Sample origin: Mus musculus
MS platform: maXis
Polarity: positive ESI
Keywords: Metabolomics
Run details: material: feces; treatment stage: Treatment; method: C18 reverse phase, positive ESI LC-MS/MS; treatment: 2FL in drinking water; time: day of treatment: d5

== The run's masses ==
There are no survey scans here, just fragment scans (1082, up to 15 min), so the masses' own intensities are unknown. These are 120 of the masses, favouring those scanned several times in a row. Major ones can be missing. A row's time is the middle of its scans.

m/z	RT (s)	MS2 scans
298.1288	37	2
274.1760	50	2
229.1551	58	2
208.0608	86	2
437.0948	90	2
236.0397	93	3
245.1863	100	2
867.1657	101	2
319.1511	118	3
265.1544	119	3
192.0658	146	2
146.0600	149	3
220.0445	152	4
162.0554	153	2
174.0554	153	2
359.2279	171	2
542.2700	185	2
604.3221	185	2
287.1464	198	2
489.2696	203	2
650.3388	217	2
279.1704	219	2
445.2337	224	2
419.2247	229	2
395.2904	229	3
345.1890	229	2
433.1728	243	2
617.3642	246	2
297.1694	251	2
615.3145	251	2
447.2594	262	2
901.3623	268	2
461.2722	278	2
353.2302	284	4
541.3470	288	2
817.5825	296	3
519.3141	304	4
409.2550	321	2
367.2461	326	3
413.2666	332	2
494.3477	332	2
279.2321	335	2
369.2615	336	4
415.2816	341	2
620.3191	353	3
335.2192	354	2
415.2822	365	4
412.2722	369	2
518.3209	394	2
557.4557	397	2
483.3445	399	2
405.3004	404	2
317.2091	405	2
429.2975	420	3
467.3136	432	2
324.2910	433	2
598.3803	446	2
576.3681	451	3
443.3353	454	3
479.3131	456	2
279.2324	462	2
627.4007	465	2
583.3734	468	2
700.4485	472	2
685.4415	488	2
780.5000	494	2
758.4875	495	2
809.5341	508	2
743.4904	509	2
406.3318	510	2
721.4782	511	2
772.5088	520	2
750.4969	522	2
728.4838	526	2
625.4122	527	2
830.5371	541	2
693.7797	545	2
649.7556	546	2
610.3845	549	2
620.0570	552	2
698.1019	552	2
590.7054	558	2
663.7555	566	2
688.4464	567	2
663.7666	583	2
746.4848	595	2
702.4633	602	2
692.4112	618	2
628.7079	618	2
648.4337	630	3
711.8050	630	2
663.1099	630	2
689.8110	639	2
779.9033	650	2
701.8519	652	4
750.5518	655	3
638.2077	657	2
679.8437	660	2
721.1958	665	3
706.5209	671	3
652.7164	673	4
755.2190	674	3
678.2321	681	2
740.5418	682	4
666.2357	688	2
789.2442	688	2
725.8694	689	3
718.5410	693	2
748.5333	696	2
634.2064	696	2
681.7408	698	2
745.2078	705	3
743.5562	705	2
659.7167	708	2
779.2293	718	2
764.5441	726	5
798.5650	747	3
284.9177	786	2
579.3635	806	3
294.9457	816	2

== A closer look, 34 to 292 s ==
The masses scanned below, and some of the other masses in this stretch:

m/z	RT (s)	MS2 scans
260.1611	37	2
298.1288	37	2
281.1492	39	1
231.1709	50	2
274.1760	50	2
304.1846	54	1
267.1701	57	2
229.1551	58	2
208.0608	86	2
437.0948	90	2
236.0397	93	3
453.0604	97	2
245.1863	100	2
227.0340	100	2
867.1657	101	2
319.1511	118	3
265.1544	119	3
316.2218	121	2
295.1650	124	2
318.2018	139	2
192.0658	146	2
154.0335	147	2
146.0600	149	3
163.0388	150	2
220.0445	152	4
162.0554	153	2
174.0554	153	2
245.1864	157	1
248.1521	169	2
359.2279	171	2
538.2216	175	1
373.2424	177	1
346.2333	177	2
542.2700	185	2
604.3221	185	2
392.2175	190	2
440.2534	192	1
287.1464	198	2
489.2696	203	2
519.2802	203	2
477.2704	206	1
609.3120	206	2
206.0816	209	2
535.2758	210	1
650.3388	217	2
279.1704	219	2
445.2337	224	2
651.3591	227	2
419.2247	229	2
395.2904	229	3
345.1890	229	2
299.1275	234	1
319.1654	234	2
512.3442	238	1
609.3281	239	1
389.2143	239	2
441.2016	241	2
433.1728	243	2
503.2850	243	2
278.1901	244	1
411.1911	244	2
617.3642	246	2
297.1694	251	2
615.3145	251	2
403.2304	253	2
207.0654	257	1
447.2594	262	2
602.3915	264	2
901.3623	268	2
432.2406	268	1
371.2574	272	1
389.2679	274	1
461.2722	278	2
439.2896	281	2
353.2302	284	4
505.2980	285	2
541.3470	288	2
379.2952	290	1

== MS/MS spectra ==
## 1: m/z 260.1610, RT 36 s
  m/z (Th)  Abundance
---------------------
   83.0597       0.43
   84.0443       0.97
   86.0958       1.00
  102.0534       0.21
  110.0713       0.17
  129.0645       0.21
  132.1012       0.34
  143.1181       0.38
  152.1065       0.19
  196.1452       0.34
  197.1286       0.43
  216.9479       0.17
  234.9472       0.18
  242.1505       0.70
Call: Ion C11H22N3O4+, likely [M+H]+ of C11H21N3O4; structure open. Confidence 0.93. Likely class: Carboxylic acids and derivatives.
Annotated peaks:
242.1505 C11H20N3O3+ (loss of H2O)
197.1286 C10H17N2O2+ (loss of CH5NO2)
196.1452 C10H18N3O+ (loss of CH2O2 + H2O)
152.1065 C9H14NO+ (loss of C2H8N2O3)
143.1181 C7H15N2O+ (loss of C4H7NO3)
132.1012 C6H14NO2+ (loss of C5H8N2O2)
129.0645 C5H9N2O2+ (loss of C6H13NO2)
110.0713 C5H8N3+ (loss of C6H14O4)
86.0958 C5H12N+ (loss of C6H10N2O4)
84.0443 C4H6NO+ (loss of C7H16N2O3)
83.0597 C4H7N2+ (loss of C7H15NO4)
Ranked candidates for C11H21N3O4 [M+H]+:
0.54 Gln-Leu, CC(C)CC(NC(=O)C(N)CCC(N)=O)C(=O)O
0.05 Gln-Ile, CCC(C)C(NC(=O)C(N)CCC(N)=O)C(=O)O
0.41 something else

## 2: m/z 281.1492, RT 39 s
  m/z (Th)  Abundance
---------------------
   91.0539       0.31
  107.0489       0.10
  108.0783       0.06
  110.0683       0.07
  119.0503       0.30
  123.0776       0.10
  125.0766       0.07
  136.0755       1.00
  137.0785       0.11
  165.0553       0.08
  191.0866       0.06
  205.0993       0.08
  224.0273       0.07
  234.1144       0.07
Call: Likely Tyrosyl-Valine, CC(C)C(NC(=O)C(N)Cc1ccc(O)cc1)C(=O)O or a close isomer (C14H20N2O4, [M+H]+). Confidence 0.76.
Annotated peaks:
165.0553 C9H9O3+ (loss of C5H12N2O)
136.0755 C8H10NO+ (loss of C6H11NO3)
123.0776 C3H11N2O3+ (loss of C11H10O)
119.0503 C8H7O+ (loss of C6H14N2O3)
107.0489 C7H7O+ (loss of C7H14N2O3)
91.0539 C7H7+ (loss of C7H14N2O4)
Ranked candidates for C14H20N2O4 [M+H]+:
0.09 Tyrosyl-Valine, CC(C)C(NC(=O)C(N)Cc1ccc(O)cc1)C(=O)O
0.08 Val-Tyr, CC(C)C(N)C(=O)NC(Cc1ccc(O)cc1)C(=O)O
0.83 something else

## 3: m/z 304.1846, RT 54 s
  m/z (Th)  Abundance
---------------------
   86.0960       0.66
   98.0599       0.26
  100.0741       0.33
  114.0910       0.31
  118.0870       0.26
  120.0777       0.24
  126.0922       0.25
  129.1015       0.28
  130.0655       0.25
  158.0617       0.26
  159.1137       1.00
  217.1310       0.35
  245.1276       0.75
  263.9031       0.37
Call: Fragments with one fitting formula: 130.0655 C9H8N+, 118.0870 C5H12NO2+, 86.0960 C5H12N+. Often a marker: 130.0655 (indole methylene), 86.0960 (leucine or isoleucine immonium); isomers are possible.

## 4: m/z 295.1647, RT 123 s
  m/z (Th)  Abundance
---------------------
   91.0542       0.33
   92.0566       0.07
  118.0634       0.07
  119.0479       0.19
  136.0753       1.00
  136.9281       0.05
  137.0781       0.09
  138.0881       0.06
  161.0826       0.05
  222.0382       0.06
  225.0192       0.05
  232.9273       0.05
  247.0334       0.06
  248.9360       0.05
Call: Ion C15H23N2O4+, likely [M+H]+ of C15H22N2O4; structure open. Confidence 0.93.
Annotated peaks:
136.0753 C8H10NO+ (loss of C7H13NO3)
119.0479 C8H7O+ (loss of C7H16N2O3)
91.0542 C7H7+

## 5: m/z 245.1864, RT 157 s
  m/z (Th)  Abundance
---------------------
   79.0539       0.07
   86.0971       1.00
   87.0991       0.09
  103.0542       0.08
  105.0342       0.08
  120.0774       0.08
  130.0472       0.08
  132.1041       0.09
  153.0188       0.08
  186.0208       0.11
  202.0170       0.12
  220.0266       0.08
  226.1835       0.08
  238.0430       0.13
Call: The ion is C12H25N2O3+. Confidence 0.92. Likely class: Carboxylic acids and derivatives.
Annotated peaks:
105.0342 C7H5O+
103.0542 C8H7+
86.0971 C5H12N+ (loss of C7H13NO3)
79.0539 C6H7+
Ranked candidates for C12H24N2O3 [M+H]+:
0.10 Leucylleucine, CC(C)CC(N)C(=O)NC(CC(C)C)C(=O)O
0.05 H-Leu-Ile-OH, CCC(C)C(NC(=O)C(N)CC(C)C)C(=O)O
0.85 something else

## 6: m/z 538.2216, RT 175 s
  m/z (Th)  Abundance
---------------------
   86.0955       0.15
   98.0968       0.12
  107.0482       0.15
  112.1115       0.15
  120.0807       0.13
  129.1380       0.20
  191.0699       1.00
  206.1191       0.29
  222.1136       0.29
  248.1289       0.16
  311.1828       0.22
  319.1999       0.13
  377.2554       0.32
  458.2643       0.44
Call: Precursor loses SO3 to 458.2643. Fragments with one fitting formula: 129.1380 C7H17N2+, 120.0807 C8H10N+, 112.1115 C7H14N+, 98.0968 C6H12N+, 86.0955 C5H12N+.

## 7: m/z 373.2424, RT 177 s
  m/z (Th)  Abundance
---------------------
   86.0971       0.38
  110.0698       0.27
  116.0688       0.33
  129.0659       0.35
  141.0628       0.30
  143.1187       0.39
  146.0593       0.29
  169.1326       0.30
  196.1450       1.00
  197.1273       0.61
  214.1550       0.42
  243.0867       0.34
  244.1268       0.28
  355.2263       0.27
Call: Ion formula probably C17H33N4O5+. This spectrum alone may not be enough to confirm it. Confidence 0.53.
Annotated peaks:
214.1550 C10H20N3O2+ (loss of C7H13NO3)
197.1273 C10H17N2O2+ (loss of C7H16N2O3)
196.1450 C10H18N3O+ (loss of C7H15NO4)
169.1326 C9H17N2O+
146.0593 C9H8NO+
143.1187 C7H15N2O+
129.0659 C5H9N2O2+
86.0971 C5H12N+

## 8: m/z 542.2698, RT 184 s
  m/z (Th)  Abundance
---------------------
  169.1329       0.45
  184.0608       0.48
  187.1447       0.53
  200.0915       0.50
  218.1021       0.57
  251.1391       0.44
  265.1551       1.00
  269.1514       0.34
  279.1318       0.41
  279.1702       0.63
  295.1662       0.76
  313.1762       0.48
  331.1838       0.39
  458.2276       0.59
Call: Ion C25H40N3O10+, likely [M+H]+ of C25H39N3O10; structure open. Confidence 0.93.
Annotated peaks:
458.2276 C24H32N3O6+
331.1838 C15H27N2O6+
313.1762 C15H25N2O5+
295.1662 C15H23N2O4+
279.1702 C15H23N2O3+
265.1551 C14H21N2O3+
251.1391 C13H19N2O3+
218.1021 C9H16NO5+
200.0915 C9H14NO4+
187.1447 C9H19N2O2+
184.0608 C8H10NO4+
169.1329 C9H17N2O+
Ranked candidates for C25H39N3O10 [M+H]+:
0.18 CC(C)CC(NC(=O)C(NCC(=O)C(O)C(O)C(O)CO)C(C)O)C(=O)NC(Cc1ccccc1)C(=O)O (in silico)
0.03 CCC(C)C(NC(=O)C(NCC(=O)C(O)C(O)C(O)CO)C(C)O)C(=O)NC(Cc1ccccc1)C(=O)O (in silico)
0.79 something else

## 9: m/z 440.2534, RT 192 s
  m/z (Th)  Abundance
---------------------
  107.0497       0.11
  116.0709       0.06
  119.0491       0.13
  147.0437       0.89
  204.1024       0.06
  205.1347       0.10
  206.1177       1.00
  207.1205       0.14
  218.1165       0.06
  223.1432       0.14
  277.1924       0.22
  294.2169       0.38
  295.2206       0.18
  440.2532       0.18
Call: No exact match. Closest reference: Dicoumaroyl Spermidine, O=C(C=Cc1ccc(O)cc1)NCCCCNCCCNC(=O)C=Cc1ccc(O)cc1 ([M+H]+ 438.2387), shifted by +2.0157 (+H2). Likely C25H33N3O4, observed as [M+H]+. The formula is firmer than the structure.
Annotated peaks:
440.2532 precursor
294.2169 C16H28N3O2+ (loss of C9H6O2)
277.1924 C16H25N2O2+ (loss of C9H9NO2)
223.1432 C12H19N2O2+
206.1177 C12H16NO2+
205.1347 C12H17N2O+
204.1024 C12H14NO2+
147.0437 C9H7O2+
119.0491 C8H7O+

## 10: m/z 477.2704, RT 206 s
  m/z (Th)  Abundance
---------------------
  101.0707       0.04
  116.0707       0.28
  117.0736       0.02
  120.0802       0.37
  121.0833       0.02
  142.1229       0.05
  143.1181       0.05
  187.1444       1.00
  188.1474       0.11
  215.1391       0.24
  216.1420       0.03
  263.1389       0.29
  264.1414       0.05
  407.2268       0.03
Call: Ion C24H37N4O6+, likely [M+H]+ of C24H36N4O6; structure open. Confidence 0.99.
Annotated peaks:
263.1389 C14H19N2O3+
215.1391 C10H19N2O3+
187.1444 C9H19N2O2+
143.1181 C7H15N2O+
142.1229 C8H16NO+
120.0802 C8H10N+
116.0707 C5H10NO2+
101.0707 C4H9N2O+
Ranked candidates for C24H36N4O6 [M+H]+:
0.13 CCC(C)C(NC(=O)C(N)C(C)O)C(=O)NC(Cc1ccccc1)C(=O)N1CCCC1C(=O)O (in silico)
0.08 CC(C)CC(NC(=O)C(N)C(C)O)C(=O)NC(Cc1ccccc1)C(=O)N1CCCC1C(=O)O (in silico)
0.79 something else

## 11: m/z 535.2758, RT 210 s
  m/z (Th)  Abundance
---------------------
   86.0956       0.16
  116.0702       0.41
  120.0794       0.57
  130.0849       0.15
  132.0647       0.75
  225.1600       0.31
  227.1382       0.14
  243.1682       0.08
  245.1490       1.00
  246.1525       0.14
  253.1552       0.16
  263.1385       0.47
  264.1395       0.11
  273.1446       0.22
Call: Ion C26H39N4O8+, likely [M+H]+ of C26H38N4O8; structure open. Confidence 0.91. Likely class: Polypeptides.
Annotated peaks:
273.1446 C12H21N2O5+
263.1385 C14H19N2O3+
253.1552 C13H21N2O3+
245.1490 C11H21N2O4+
227.1382 C11H19N2O3+
225.1600 C12H21N2O2+
132.0647 C5H10NO3+
120.0794 C8H10N+
116.0702 C5H10NO2+
86.0956 C5H12N+

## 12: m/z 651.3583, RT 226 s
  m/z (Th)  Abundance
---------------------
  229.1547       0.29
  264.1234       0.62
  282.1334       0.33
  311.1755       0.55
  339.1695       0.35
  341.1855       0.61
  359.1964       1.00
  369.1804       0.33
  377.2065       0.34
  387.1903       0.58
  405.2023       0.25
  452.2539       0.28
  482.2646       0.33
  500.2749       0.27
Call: Ion C32H51N4O10+, likely [M+H]+ of C32H50N4O10; structure open. Confidence 0.94. Likely class: Carboxylic acids and derivatives.
Annotated peaks:
500.2749 C27H38N3O6+ (loss of C5H13NO4)
405.2023 C21H29N2O6+
377.2065 C20H29N2O5+
369.1804 C21H25N2O4+
359.1964 C20H27N2O4+
341.1855 C20H25N2O3+
339.1695 C20H23N2O3+
311.1755 C19H23N2O2+
282.1334 C14H20NO5+
264.1234 C14H18NO4+
229.1547 C11H21N2O3+
Ranked candidates for C32H50N4O10 [M+H]+:
0.18 CC(C)CC(NC(=O)C(Cc1ccccc1)NCC(=O)C(O)C(O)C(O)CO)C(=O)NC(CC(C)C)C(=O)N1CCCC1C(=O)O (in silico)
0.82 something else

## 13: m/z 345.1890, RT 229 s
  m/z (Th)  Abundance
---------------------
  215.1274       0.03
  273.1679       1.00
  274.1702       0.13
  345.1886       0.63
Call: Ion C15H30NaO7+, likely [M+Na]+ of C15H30O7; structure open. Confidence 0.98.
Ranked candidates for C15H30O7 [M+Na]+:
0.22 CC(O)COC(C)COC(C)COC(C)COCCC(=O)O
0.12 CC(O)COC(C)COC(C)COC(C)COC(C)C(=O)O (in silico)
0.07 CCCCOCCOCCOCCOCCOCCC(=O)O
0.59 something else

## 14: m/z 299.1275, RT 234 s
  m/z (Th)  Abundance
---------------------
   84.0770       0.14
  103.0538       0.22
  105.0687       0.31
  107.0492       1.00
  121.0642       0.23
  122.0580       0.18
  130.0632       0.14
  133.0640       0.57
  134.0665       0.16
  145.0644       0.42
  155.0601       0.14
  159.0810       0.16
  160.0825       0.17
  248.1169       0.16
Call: The ion is C18H19O4+. Confidence 1.00.
Annotated peaks:
159.0810 C11H11O+ (loss of C7H8O3)
145.0644 C10H9O+ (loss of C8H10O3)
133.0640 C9H9O+ (loss of C9H10O3)
121.0642 C8H9O+ (loss of C10H10O3)
107.0492 C7H7O+ (loss of C11H12O3)
105.0687 C8H9+ (loss of C10H10O4)
103.0538 C8H7+ (loss of C10H12O4)
Ranked candidates for C18H18O4 [M+H]+:
0.23 Enterolactone, O=C1OCC(Cc2cccc(O)c2)C1Cc1cccc(O)c1
0.05 3,4-bis[(4-hydroxyphenyl)methyl]oxolan-2-one, O=C1OCC(Cc2ccc(O)cc2)C1Cc1ccc(O)cc1
0.72 something else

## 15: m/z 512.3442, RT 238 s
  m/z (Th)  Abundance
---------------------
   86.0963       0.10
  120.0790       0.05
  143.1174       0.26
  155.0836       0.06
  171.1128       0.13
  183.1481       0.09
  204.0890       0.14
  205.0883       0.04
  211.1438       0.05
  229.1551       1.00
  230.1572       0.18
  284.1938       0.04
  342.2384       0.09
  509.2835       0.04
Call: Ion C25H46N5O6+, likely [M+H]+ of C25H45N5O6; structure open. Confidence 0.91.
Annotated peaks:
342.2384 C17H32N3O4+ (loss of C8H14N2O2)
229.1551 C11H21N2O3+
211.1438 C11H19N2O2+
204.0890 C9H10N5O+
183.1481 C10H19N2O+
171.1128 C8H15N2O2+
143.1174 C7H15N2O+
86.0963 C5H12N+

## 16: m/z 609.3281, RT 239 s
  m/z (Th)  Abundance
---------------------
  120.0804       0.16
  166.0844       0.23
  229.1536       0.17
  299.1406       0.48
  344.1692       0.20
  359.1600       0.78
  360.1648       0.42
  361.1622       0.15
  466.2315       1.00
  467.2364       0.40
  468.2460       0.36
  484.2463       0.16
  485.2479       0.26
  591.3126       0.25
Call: Ion C33H45N4O7+, likely [M+H]+ of C33H44N4O7; structure open. Confidence 0.91.
Annotated peaks:
591.3126 C33H43N4O6+ (loss of H2O)
468.2460 C26H34N3O5+ (loss of C7H11NO2)
466.2315 C26H32N3O5+ (loss of C7H13NO2)
359.1600 C19H23N2O5+
344.1692 C16H26NO7+
229.1536 C11H21N2O3+
120.0804 C8H10N+

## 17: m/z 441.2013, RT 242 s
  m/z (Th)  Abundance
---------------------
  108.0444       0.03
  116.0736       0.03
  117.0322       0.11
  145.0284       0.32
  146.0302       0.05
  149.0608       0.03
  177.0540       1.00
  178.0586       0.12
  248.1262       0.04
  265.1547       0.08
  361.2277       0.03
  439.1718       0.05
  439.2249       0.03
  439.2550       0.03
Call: Formula C24H28N2O6, ion [M+H]+. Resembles Diferuloyl putrescine (COc1cc(C=CC(=O)NCCCCNC(=O)C=Cc2ccc(O)c(OC)c2)ccc1O) but not peak for peak; possibly an isomer.
Annotated peaks:
265.1547 C14H21N2O3+ (loss of C10H8O3)
177.0540 C10H9O3+
149.0608 C9H9O2+
145.0284 C9H5O2+
117.0322 C8H5O+

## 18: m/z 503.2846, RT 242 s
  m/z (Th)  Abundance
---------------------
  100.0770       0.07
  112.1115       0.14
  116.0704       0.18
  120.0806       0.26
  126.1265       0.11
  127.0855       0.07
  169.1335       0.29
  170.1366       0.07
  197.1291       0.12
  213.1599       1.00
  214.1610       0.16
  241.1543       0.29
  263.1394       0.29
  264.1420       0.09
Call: The ion is C26H39N4O6+. Confidence 0.96.
Annotated peaks:
263.1394 C14H19N2O3+
241.1543 C12H21N2O3+
213.1599 C11H21N2O2+
197.1291 C10H17N2O2+
169.1335 C9H17N2O+
127.0855 C6H11N2O+
126.1265 C8H16N+
120.0806 C8H10N+
116.0704 C5H10NO2+
112.1115 C7H14N+
100.0770 C5H10NO+

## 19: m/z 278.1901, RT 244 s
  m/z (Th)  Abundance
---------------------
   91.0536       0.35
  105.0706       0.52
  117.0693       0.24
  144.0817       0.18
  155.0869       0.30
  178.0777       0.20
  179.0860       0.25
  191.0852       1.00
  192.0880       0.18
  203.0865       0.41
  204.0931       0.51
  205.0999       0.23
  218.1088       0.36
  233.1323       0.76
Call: The ion is C20H24N+. Possibly formed in the source. Confidence 1.00.
Annotated peaks:
233.1323 C18H17+ (loss of C2H7N)
205.0999 C16H13+ (loss of C4H11N)
191.0852 C15H11+ (loss of C5H13N)
179.0860 C14H11+ (loss of C6H13N)
144.0817 C10H10N+ (loss of C10H14)
117.0693 C9H9+ (loss of C11H15N)
105.0706 C8H9+ (loss of C12H15N)
91.0536 C7H7+ (loss of C13H17N)

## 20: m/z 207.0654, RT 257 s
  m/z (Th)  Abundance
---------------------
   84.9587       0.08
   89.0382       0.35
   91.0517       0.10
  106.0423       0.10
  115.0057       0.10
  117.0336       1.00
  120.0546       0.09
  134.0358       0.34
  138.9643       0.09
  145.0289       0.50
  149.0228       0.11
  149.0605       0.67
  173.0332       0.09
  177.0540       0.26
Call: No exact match. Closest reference: IsoFerulic acid, COc1ccc(C=CC(=O)O)cc1O ([M+H]+ 195.0652), shifted by +12.0000 (+C). That gives C11H10O4 ([M+H]+). The formula is firmer than the structure.
Annotated peaks:
177.0540 C10H9O3+ (loss of CH2O)
149.0605 C9H9O2+ (loss of C2H2O2)
145.0289 C9H5O2+ (loss of C2H6O2)
117.0336 C8H5O+ (loss of C3H6O3)
89.0382 C7H5+ (loss of C4H6O4)

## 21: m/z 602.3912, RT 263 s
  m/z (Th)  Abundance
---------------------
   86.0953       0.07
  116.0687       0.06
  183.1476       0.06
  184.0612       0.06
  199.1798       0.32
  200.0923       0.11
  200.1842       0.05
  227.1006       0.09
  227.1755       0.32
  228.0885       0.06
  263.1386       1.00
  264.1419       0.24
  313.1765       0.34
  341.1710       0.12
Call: Ion C32H52N5O6+, likely [M+H]+ of C32H51N5O6; structure open. Confidence 0.94.
Annotated peaks:
341.1710 C16H25N2O6+
313.1765 C15H25N2O5+
263.1386 C14H19N2O3+
228.0885 C11H10N5O+
227.1755 C12H23N2O2+
199.1798 C11H23N2O+
86.0953 C5H12N+

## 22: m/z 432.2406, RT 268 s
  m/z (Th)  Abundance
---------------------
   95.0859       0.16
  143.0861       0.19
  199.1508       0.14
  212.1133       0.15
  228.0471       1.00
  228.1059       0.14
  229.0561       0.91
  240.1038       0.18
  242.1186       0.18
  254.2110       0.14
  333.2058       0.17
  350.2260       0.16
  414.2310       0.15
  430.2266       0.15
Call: Precursor loses H2O to 414.2310. Fragments with one fitting formula: 143.0861 C11H11+, 95.0859 C7H11+.

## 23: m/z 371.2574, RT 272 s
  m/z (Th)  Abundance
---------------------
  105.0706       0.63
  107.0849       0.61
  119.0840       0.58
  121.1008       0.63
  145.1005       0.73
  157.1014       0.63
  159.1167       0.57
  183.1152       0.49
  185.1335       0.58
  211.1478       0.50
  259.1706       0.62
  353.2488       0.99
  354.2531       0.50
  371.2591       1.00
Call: The ion is C24H35O3+. Confidence 1.00. Likely class: Steroids and steroid derivatives.
Annotated peaks:
371.2591 precursor
353.2488 C24H33O2+ (loss of H2O)
259.1706 C17H23O2+ (loss of C7H12O)
211.1478 C16H19+ (loss of C8H16O3)
185.1335 C14H17+ (loss of C10H18O3)
159.1167 C12H15+
157.1014 C12H13+
145.1005 C11H13+
121.1008 C9H13+
107.0849 C8H11+
105.0706 C8H9+

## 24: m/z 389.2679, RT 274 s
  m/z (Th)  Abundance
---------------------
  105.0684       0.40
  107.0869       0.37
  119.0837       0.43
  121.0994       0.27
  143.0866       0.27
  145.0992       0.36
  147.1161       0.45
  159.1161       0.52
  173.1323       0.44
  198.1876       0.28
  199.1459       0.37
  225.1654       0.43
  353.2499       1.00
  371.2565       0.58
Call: The ion is C24H37O4+. Confidence 1.00.
Annotated peaks:
371.2565 C24H35O3+ (loss of H2O)
353.2499 C24H33O2+ (loss of 2 H2O)
225.1654 C17H21+ (loss of C7H16O4)
173.1323 C13H17+
159.1161 C12H15+
147.1161 C11H15+
143.0866 C11H11+
Ranked candidates for C24H36O4 [M+H]+:
0.16 3,12-Diketocholanic acid, CC(CCC(=O)O)C1CCC2C3CCC4CC(=O)CCC4(C)C3CC(=O)C12C
0.07 3alpha-Hydroxy-15-oxo-5beta-chol-8-en-24-oic Acid, CC(CCC(=O)O)C1CC(=O)C2C3=C(CCC21C)C1(C)CCC(O)CC1CC3
0.06 3beta-Hydroxy-11-oxo-5beta-chol-8-en-24-oic Acid, CC(CCC(=O)O)C1CCC2C3=C(C(=O)CC21C)C1(C)CCC(O)CC1CC3
0.03 3,6-Diketocholanic acid, CC(CCC(=O)O)C1CCC2C3CC(=O)C4CC(=O)CCC4(C)C3CCC12C
0.68 something else

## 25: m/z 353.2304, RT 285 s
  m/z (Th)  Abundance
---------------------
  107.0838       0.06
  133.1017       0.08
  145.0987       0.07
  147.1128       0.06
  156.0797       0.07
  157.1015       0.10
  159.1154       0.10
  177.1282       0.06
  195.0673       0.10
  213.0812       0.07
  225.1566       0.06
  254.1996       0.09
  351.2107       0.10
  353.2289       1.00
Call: Ion formula probably C20H33O5+. A better scan would help confirm this.

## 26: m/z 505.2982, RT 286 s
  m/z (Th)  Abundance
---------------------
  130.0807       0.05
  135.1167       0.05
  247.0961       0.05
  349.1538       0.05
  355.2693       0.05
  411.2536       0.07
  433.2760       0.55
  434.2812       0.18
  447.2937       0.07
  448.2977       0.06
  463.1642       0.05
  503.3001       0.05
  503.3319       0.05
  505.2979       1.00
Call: Fragments with one fitting formula: 135.1167 C10H15+.

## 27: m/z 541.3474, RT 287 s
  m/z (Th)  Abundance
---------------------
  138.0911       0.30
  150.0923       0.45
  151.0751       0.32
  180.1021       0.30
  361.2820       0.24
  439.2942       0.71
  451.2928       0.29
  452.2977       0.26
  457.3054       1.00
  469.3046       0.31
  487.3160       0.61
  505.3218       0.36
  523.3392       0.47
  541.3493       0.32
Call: Ion C28H49N2O8+, likely [M+H]+ of C28H48N2O8; structure open. Confidence 0.71.
Annotated peaks:
541.3493 precursor
523.3392 C28H47N2O7+ (loss of H2O)
487.3160 C28H43N2O5+ (loss of 3 H2O)
469.3046 C28H41N2O4+
457.3054 C27H41N2O4+
452.2977 C25H42NO6+ (loss of C3H7NO2)
439.2942 C27H39N2O3+
180.1021 C10H14NO2+
151.0751 C9H11O2+
150.0923 C9H12NO+
138.0911 C8H12NO+

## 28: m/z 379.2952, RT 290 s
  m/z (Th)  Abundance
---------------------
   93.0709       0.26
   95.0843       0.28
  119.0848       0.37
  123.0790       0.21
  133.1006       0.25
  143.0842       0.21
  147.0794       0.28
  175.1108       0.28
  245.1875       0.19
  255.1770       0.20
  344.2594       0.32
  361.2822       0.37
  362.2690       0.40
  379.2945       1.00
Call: Ion formula probably C22H39N2O3+. Confidence 0.82.
Annotated peaks:
379.2945 precursor
362.2690 C22H36NO3+ (loss of NH3)
361.2822 C22H37N2O2+ (loss of H2O)
344.2594 C22H34NO2+ (loss of H2O + NH3)
245.1875 C12H25N2O3+ (loss of C10H14)
175.1108 C12H15O+
147.0794 C10H11O+
143.0842 C11H11+
133.1006 C10H13+
119.0848 C9H11+
95.0843 C7H11+
93.0709 C7H9+

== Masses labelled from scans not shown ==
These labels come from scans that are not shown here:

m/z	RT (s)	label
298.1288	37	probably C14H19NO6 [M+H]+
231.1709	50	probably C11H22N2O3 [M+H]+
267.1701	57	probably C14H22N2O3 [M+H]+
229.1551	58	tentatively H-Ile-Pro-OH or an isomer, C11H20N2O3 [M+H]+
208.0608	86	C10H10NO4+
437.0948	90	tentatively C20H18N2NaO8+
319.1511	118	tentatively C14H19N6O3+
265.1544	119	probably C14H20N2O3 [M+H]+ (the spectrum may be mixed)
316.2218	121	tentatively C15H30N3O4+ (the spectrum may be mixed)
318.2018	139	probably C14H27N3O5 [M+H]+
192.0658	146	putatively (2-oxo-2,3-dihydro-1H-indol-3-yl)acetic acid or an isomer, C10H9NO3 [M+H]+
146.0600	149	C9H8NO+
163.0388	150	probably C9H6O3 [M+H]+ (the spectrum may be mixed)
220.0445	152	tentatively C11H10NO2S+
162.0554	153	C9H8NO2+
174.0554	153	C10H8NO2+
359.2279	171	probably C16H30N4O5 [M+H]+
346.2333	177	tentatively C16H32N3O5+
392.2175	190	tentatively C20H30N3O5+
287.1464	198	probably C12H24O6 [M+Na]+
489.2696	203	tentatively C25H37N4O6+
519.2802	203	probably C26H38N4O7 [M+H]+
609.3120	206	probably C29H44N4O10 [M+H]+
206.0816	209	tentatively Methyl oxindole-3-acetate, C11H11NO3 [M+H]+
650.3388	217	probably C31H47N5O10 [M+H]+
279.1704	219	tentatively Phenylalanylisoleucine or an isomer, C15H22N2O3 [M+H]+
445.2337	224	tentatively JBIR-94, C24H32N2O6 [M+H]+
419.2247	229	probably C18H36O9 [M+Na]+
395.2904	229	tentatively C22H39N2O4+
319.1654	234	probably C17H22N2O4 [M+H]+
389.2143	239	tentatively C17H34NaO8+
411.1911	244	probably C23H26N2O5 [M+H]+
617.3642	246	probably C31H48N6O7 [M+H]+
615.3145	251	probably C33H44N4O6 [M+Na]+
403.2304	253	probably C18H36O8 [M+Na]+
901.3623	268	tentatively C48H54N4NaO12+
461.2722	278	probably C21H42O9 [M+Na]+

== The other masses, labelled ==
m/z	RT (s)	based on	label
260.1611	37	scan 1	probably C11H21N3O4 [M+H]+
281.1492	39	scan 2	likely Tyrosyl-Valine or an isomer, C14H20N2O4 [M+H]+
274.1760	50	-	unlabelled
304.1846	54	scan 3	unlabelled
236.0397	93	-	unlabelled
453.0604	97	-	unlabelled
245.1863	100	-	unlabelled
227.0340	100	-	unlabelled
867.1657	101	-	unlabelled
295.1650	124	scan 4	probably C15H22N2O4 [M+H]+
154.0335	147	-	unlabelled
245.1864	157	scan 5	C12H25N2O3+
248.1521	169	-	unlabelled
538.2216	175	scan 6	unlabelled
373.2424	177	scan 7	tentatively C17H33N4O5+
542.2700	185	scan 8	probably C25H39N3O10 [M+H]+
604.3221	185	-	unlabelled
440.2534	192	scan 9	probably C25H33N3O4 [M+H]+
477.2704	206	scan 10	probably C24H36N4O6 [M+H]+
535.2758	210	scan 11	probably C26H38N4O8 [M+H]+
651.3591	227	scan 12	probably C32H50N4O10 [M+H]+
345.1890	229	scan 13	probably C15H30O7 [M+Na]+
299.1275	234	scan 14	C18H19O4+
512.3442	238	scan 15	probably C25H45N5O6 [M+H]+
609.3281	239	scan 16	probably C33H44N4O7 [M+H]+
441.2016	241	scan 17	tentatively Diferuloyl putrescine or an isomer, C24H28N2O6 [M+H]+
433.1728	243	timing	probably [M+Na]+ of the molecule that gives 411.1911 (C23H26N2O5)
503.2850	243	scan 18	C26H39N4O6+
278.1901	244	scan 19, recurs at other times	C20H24N+ (perhaps background, or a peak's tail)
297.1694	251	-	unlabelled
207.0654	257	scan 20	probably C11H10O4 [M+H]+
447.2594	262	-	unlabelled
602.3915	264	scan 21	probably C32H51N5O6 [M+H]+
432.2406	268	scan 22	unlabelled
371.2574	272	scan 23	C24H35O3+
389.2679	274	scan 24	C24H37O4+
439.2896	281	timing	probably [M+H]+ of the molecule that gives 461.2722 (C21H42O9)
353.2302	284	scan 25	tentatively C20H33O5+
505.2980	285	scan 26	unlabelled
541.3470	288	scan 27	probably C28H48N2O8 [M+H]+
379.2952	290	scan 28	tentatively C22H39N2O3+

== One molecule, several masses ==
- At 244 s, 2 masses probably come from one molecule, C23H26N2O5: 411.1911 [M+H]+ and 433.1728 [M+Na]+.
- At 278 s, 2 masses probably come from one molecule, C21H42O9: 461.2722 [M+Na]+ and 439.2896 [M+H]+.